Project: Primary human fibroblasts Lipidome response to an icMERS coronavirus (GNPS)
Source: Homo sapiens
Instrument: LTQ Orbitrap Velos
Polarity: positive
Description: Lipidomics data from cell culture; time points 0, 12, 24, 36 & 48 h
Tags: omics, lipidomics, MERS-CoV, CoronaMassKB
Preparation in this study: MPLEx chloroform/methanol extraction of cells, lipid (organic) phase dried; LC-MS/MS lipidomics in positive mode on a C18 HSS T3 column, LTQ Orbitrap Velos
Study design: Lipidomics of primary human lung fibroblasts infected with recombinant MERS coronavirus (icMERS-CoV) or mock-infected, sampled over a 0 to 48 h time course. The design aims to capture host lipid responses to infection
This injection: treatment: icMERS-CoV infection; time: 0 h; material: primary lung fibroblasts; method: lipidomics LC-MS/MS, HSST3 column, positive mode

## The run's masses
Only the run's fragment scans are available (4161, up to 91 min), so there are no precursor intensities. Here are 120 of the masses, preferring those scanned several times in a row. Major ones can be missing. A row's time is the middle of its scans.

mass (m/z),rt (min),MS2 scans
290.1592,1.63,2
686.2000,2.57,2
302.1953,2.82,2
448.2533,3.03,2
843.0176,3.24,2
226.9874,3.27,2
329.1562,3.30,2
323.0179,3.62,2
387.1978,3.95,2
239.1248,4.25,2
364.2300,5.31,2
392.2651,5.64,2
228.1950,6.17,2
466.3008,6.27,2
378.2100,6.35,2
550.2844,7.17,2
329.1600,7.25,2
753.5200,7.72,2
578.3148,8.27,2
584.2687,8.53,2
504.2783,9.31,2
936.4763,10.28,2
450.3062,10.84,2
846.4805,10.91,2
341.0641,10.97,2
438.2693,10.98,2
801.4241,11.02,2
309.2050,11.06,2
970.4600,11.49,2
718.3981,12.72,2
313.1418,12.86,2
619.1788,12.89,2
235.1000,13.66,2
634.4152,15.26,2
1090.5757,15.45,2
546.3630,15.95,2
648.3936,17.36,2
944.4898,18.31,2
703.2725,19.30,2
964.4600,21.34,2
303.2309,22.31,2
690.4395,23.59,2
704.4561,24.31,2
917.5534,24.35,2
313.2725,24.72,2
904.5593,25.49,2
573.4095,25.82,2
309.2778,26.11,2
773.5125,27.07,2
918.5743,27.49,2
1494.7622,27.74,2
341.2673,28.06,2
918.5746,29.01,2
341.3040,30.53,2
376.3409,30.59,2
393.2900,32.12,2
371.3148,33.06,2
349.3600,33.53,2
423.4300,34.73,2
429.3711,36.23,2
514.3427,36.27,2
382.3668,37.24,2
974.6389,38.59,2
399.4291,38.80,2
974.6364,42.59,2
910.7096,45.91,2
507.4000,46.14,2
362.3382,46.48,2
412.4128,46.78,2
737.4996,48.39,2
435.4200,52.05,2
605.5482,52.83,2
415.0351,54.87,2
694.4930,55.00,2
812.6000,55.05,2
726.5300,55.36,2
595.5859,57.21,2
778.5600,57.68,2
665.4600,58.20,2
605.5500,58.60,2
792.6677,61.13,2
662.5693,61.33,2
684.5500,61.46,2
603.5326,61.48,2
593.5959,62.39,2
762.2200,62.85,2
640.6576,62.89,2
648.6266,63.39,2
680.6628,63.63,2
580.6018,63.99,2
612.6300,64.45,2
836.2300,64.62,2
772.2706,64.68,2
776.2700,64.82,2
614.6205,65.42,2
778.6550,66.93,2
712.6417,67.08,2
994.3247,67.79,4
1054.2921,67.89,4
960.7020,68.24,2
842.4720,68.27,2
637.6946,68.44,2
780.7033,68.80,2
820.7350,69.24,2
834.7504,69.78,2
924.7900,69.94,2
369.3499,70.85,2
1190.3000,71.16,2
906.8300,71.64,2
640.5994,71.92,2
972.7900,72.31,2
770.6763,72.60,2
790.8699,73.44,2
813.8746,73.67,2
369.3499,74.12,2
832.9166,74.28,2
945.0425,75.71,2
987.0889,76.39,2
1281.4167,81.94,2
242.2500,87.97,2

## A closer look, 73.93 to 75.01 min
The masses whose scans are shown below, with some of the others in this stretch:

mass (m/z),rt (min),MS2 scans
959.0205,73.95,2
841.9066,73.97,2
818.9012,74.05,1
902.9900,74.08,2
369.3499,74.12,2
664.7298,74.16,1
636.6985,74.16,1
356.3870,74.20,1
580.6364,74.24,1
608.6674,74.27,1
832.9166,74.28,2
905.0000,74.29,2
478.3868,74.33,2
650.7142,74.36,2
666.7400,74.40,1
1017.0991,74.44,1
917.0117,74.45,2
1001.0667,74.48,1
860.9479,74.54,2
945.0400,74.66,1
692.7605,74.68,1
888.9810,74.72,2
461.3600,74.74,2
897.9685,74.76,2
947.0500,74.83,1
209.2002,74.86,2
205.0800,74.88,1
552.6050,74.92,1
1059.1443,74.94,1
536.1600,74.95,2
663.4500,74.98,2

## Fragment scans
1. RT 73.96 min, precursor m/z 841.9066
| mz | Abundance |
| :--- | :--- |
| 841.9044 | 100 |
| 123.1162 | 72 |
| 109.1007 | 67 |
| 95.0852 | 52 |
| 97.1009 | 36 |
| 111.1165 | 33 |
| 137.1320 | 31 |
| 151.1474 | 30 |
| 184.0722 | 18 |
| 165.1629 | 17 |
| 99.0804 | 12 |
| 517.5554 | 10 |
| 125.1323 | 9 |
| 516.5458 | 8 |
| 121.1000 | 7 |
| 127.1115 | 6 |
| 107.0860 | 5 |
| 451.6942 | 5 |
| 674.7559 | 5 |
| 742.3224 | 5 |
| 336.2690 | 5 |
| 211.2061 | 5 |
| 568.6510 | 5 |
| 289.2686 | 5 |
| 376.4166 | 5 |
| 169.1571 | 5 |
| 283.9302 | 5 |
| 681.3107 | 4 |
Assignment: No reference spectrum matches. No formula scored well. Low-mass fragments fit 165.1629 C12H21+, 151.1474 C11H19+, 137.1320 C10H17+, 127.1115 C8H15O+, 125.1323 C9H17+, 123.1162 C9H15+, 121.1000 C9H13+, 111.1165 C8H15+, 109.1007 C8H13+, 107.0860 C8H11+, 99.0804 C6H11O+, 97.1009 C7H13+, 95.0852 C7H11+.

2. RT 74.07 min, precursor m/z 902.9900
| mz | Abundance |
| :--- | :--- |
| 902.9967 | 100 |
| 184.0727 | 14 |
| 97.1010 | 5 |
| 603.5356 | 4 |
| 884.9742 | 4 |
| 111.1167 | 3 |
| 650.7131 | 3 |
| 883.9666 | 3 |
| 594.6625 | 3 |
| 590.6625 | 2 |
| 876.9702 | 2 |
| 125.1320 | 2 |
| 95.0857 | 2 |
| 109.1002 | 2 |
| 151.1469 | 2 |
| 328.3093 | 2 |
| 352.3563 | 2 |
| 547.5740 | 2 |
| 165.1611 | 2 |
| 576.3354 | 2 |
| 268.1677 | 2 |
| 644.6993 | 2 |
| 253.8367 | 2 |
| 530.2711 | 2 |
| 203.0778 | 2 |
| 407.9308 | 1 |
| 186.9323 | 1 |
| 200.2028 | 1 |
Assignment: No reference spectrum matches. No formula scored well. Low-mass fragments fit 151.1469 C11H19+, 125.1320 C9H17+, 111.1167 C8H15+, 109.1002 C8H13+, 97.1010 C7H13+, 95.0857 C7H11+.

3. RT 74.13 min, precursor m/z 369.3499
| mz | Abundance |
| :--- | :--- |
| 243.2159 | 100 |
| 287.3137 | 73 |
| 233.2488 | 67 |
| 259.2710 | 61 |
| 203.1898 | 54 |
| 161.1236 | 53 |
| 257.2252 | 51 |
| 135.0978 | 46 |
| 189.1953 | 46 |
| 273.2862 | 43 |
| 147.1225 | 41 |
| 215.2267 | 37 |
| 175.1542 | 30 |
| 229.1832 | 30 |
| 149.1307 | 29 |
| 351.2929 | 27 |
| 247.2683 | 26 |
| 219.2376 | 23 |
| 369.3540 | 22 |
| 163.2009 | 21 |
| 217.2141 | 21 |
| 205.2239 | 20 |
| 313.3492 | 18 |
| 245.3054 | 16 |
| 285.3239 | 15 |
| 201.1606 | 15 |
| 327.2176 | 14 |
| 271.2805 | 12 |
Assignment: Best ion formula, uncertain: C27H45+. A better scan would help confirm this. Some main peaks are unassigned, so the spectrum may be mixed.

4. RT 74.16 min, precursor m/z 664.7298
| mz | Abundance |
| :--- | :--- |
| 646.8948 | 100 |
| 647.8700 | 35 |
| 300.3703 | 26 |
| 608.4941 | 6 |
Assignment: Likely inorganic or metal-containing ion. A better scan would help confirm this.

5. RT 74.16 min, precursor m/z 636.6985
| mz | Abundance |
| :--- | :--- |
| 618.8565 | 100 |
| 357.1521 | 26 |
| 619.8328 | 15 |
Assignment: Likely inorganic or metal-containing ion. A better scan would help confirm this.

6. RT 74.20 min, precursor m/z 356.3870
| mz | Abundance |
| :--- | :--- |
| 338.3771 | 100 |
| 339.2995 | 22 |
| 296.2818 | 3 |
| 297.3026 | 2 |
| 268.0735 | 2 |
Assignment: Best ion formula, uncertain: C23H50NO+.
Fragment ions:
m/z 338.3771 C23H48N+ loss of H2O

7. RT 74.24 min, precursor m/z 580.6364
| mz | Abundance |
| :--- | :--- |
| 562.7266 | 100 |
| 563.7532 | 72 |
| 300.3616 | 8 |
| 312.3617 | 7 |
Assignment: Best ion formula, uncertain: C39H82NO+.

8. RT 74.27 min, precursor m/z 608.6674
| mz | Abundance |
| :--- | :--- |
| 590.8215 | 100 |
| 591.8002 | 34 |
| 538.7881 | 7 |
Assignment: Best ion formula, uncertain: C41H86NO+.

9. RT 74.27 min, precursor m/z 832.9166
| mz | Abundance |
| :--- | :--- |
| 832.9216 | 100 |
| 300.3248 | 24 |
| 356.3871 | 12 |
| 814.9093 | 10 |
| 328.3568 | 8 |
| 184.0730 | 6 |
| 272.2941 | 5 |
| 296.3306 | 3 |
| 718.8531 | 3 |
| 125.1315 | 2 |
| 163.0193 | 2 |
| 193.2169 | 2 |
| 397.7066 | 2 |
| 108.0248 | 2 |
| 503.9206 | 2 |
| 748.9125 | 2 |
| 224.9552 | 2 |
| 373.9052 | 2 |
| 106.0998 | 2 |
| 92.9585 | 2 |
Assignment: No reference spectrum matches. No formula scored well. Neutral losses: H2O to 814.9093. Low-mass fragments fit 125.1315 C9H17+.

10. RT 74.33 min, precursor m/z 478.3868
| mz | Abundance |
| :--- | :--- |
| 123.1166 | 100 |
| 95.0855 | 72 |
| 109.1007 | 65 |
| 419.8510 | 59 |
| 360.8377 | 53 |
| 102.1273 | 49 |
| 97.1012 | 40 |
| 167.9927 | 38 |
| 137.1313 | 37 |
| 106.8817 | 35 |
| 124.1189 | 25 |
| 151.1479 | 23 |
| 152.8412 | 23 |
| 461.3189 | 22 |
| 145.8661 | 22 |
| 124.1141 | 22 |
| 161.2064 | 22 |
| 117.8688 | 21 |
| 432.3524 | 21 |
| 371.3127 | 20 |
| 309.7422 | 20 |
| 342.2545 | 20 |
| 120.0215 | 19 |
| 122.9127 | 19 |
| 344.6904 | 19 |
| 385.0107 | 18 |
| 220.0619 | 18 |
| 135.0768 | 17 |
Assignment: Ion formula C29H52NO4+; adduct and structure open.

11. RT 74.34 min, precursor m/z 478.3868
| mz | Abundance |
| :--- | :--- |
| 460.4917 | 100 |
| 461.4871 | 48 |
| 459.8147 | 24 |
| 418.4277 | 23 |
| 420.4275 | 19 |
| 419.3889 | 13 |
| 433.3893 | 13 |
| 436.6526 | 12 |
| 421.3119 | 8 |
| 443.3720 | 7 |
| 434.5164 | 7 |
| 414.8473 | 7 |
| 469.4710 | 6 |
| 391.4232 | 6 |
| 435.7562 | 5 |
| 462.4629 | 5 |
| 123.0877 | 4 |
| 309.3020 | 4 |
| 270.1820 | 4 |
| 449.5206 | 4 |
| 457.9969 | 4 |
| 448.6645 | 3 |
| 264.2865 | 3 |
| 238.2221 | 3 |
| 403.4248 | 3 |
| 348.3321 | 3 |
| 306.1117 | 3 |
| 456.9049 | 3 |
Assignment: Ion formula C29H52NO4+; adduct and structure open. A better scan would help confirm this. Some main peaks are unassigned, so the spectrum may be mixed.

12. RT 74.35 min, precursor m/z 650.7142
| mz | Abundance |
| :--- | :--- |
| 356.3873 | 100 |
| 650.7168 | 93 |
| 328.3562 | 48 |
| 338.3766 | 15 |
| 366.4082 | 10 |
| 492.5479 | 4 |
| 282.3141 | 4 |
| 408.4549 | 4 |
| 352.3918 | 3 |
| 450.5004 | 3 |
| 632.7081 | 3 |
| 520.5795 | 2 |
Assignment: Best ion formula, uncertain: C44H92NO+.
Fragment ions:
m/z 650.7168 C44H92NO+ precursor
m/z 492.5479 C34H70N+ loss of C10H22O
m/z 366.4082 C25H52N+
m/z 356.3873 C23H50NO+
m/z 338.3766 C23H48N+
m/z 328.3562 C21H46NO+
m/z 282.3141 C19H40N+

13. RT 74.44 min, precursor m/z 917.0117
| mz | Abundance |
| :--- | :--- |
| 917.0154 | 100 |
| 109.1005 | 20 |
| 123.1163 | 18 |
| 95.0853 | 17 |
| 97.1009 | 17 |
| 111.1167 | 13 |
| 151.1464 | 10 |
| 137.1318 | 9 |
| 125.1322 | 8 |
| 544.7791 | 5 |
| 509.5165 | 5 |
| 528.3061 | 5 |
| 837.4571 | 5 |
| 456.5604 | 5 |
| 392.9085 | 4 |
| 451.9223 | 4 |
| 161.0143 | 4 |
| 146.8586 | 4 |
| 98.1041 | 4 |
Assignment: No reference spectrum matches. No formula scored well. Low-mass fragments fit 137.1318 C10H17+, 125.1322 C9H17+, 123.1163 C9H15+, 111.1167 C8H15+, 109.1005 C8H13+, 97.1009 C7H13+, 95.0853 C7H11+.

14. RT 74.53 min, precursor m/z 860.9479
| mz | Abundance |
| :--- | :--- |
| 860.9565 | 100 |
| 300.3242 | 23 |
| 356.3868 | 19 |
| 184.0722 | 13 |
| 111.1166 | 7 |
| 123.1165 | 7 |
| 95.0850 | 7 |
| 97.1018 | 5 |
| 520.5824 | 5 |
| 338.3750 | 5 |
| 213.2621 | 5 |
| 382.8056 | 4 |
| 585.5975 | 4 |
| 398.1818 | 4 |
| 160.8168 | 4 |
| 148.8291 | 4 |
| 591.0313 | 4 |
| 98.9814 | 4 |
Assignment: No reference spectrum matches. No formula scored well. Low-mass fragments fit 123.1165 C9H15+, 111.1166 C8H15+, 97.1018 C7H13+, 95.0850 C7H11+.

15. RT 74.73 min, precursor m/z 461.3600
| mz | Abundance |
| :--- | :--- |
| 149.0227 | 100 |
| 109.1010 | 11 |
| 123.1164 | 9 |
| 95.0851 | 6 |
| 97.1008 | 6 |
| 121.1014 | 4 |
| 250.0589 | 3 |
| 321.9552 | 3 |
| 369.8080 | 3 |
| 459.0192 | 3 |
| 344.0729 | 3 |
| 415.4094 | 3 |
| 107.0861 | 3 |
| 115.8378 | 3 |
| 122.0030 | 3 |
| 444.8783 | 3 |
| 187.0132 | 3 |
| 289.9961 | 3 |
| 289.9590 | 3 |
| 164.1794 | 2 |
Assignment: Ion C29H49O4+, likely [M+H]+ of C29H48O4; structure open. Class: Benzene and substituted derivatives.
Fragment ions:
m/z 149.0227 C8H5O3+
m/z 123.1164 C9H15+
m/z 109.1010 C8H13+
m/z 97.1008 C7H13+
m/z 95.0851 C7H11+
Chance of each structure for C29H48O4 [M+H]+:
0.19 1-O-decyl 2-O-undecyl benzene-1,2-dicarboxylate, CCCCCCCCCCCOC(=O)c1ccccc1C(=O)OCCCCCCCCCC
0.07 2-henicosoxycarbonylbenzoic acid, CCCCCCCCCCCCCCCCCCCCCOC(=O)c1ccccc1C(=O)O
0.03 1-O-decyl 2-O-(9-methyldecyl) benzene-1,2-dicarboxylate, CCCCCCCCCCOC(=O)c1ccccc1C(=O)OCCCCCCCCC(C)C
0.71 none of these

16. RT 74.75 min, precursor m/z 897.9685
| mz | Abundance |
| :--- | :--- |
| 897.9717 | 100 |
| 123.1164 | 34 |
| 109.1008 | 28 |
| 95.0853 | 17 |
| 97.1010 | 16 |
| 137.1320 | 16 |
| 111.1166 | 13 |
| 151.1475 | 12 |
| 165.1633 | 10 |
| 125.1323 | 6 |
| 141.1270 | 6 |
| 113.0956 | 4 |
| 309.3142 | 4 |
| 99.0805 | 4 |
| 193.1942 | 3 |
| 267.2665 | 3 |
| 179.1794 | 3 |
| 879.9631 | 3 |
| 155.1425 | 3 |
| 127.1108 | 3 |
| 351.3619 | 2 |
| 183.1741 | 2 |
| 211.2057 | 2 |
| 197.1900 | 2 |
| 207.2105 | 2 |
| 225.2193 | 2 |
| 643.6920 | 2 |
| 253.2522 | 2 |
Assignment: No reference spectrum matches. No formula scored well. Low-mass fragments fit 165.1633 C12H21+, 151.1475 C11H19+, 137.1320 C10H17+, 125.1323 C9H17+, 123.1164 C9H15+, 111.1166 C8H15+, 109.1008 C8H13+, 99.0805 C6H11O+, 97.1010 C7H13+, 95.0853 C7H11+.

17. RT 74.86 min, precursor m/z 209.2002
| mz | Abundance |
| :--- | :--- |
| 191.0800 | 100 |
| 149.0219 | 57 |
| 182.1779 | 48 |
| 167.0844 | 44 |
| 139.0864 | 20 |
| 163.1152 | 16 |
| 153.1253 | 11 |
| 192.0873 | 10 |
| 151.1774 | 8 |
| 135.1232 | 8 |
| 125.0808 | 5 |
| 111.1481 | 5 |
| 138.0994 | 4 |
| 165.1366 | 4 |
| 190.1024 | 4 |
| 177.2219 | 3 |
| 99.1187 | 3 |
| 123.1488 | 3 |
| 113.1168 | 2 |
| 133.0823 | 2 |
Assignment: Ion formula C13H25N2+; adduct and structure open. A better scan would help confirm this. Some main peaks are unassigned, so the spectrum may be mixed.

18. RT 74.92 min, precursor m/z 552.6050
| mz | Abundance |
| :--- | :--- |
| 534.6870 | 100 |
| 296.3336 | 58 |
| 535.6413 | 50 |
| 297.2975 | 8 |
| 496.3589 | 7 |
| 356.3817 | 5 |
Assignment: Likely inorganic or metal-containing ion.

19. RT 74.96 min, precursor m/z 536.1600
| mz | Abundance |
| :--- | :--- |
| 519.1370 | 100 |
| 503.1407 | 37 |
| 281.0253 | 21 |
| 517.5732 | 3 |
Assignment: Likely siloxane background ion. A better scan would help confirm this.

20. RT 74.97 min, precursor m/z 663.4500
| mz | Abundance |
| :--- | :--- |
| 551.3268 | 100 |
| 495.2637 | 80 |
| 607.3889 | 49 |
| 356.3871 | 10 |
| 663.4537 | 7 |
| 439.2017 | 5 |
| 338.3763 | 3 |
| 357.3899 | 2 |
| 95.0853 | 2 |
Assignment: [M+H]+ of C42H63O4P; best candidate, uncertain: Tris(2,4-di-tert-butylphenyl)phosphate, CC(C)(C)c1ccc(OP(=O)(Oc2ccc(C(C)(C)C)cc2C(C)(C)C)Oc2ccc(C(C)(C)C)cc2C(C)(C)C)c(C(C)(C)C)c1.
Fragment ions:
m/z 663.4537 C42H64O4P+ precursor
m/z 607.3889 C38H56O4P+ loss of C4H8
m/z 551.3268 C34H48O4P+ loss of C8H16
m/z 495.2637 C30H40O4P+ loss of C12H24
m/z 439.2017 C26H32O4P+
Chance of each structure for C42H63O4P [M+H]+:
0.65 Tris(2,4-di-tert-butylphenyl)phosphate, CC(C)(C)c1ccc(OP(=O)(Oc2ccc(C(C)(C)C)cc2C(C)(C)C)Oc2ccc(C(C)(C)C)cc2C(C)(C)C)c(C(C)(C)C)c1
0.35 none of these

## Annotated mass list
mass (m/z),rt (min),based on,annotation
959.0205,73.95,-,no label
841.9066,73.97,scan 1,no label
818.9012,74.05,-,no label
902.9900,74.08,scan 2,no label
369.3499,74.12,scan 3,tentatively C27H45+ (the spectrum may be mixed)
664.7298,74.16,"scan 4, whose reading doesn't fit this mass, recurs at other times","no label (perhaps background, or a peak's tail)"
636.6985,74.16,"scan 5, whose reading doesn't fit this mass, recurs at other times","no label (perhaps background, or a peak's tail)"
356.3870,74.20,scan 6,tentatively C23H50NO+
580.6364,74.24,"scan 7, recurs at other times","tentatively C39H82NO+ (perhaps background, or a peak's tail)"
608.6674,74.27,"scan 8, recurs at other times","tentatively C41H86NO+ (perhaps background, or a peak's tail)"
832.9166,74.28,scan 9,no label
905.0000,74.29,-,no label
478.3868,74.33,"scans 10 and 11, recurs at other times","probably C29H52NO4+ (perhaps background, or a peak's tail)"
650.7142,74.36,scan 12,tentatively C44H92NO+
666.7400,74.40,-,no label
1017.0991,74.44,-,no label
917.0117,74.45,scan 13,no label
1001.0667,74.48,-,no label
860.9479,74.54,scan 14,no label
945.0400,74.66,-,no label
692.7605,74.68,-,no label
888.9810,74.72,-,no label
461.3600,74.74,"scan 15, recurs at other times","probably C29H48O4 [M+H]+ (perhaps background, or a peak's tail)"
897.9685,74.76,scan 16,no label
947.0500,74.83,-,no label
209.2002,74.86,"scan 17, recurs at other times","probably C13H25N2+ (the spectrum may be mixed) (perhaps background, or a peak's tail)"
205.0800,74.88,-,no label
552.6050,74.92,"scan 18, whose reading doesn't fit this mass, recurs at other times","no label (perhaps background, or a peak's tail)"
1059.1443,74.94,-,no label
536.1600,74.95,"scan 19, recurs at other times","probably a siloxane background ion (perhaps background, or a peak's tail)"
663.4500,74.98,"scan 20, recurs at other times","tentatively Tris(2,4-di-tert-butylphenyl)phosphate, C42H63O4P [M+H]+, usually a lab contaminant (perhaps background, or a peak's tail)"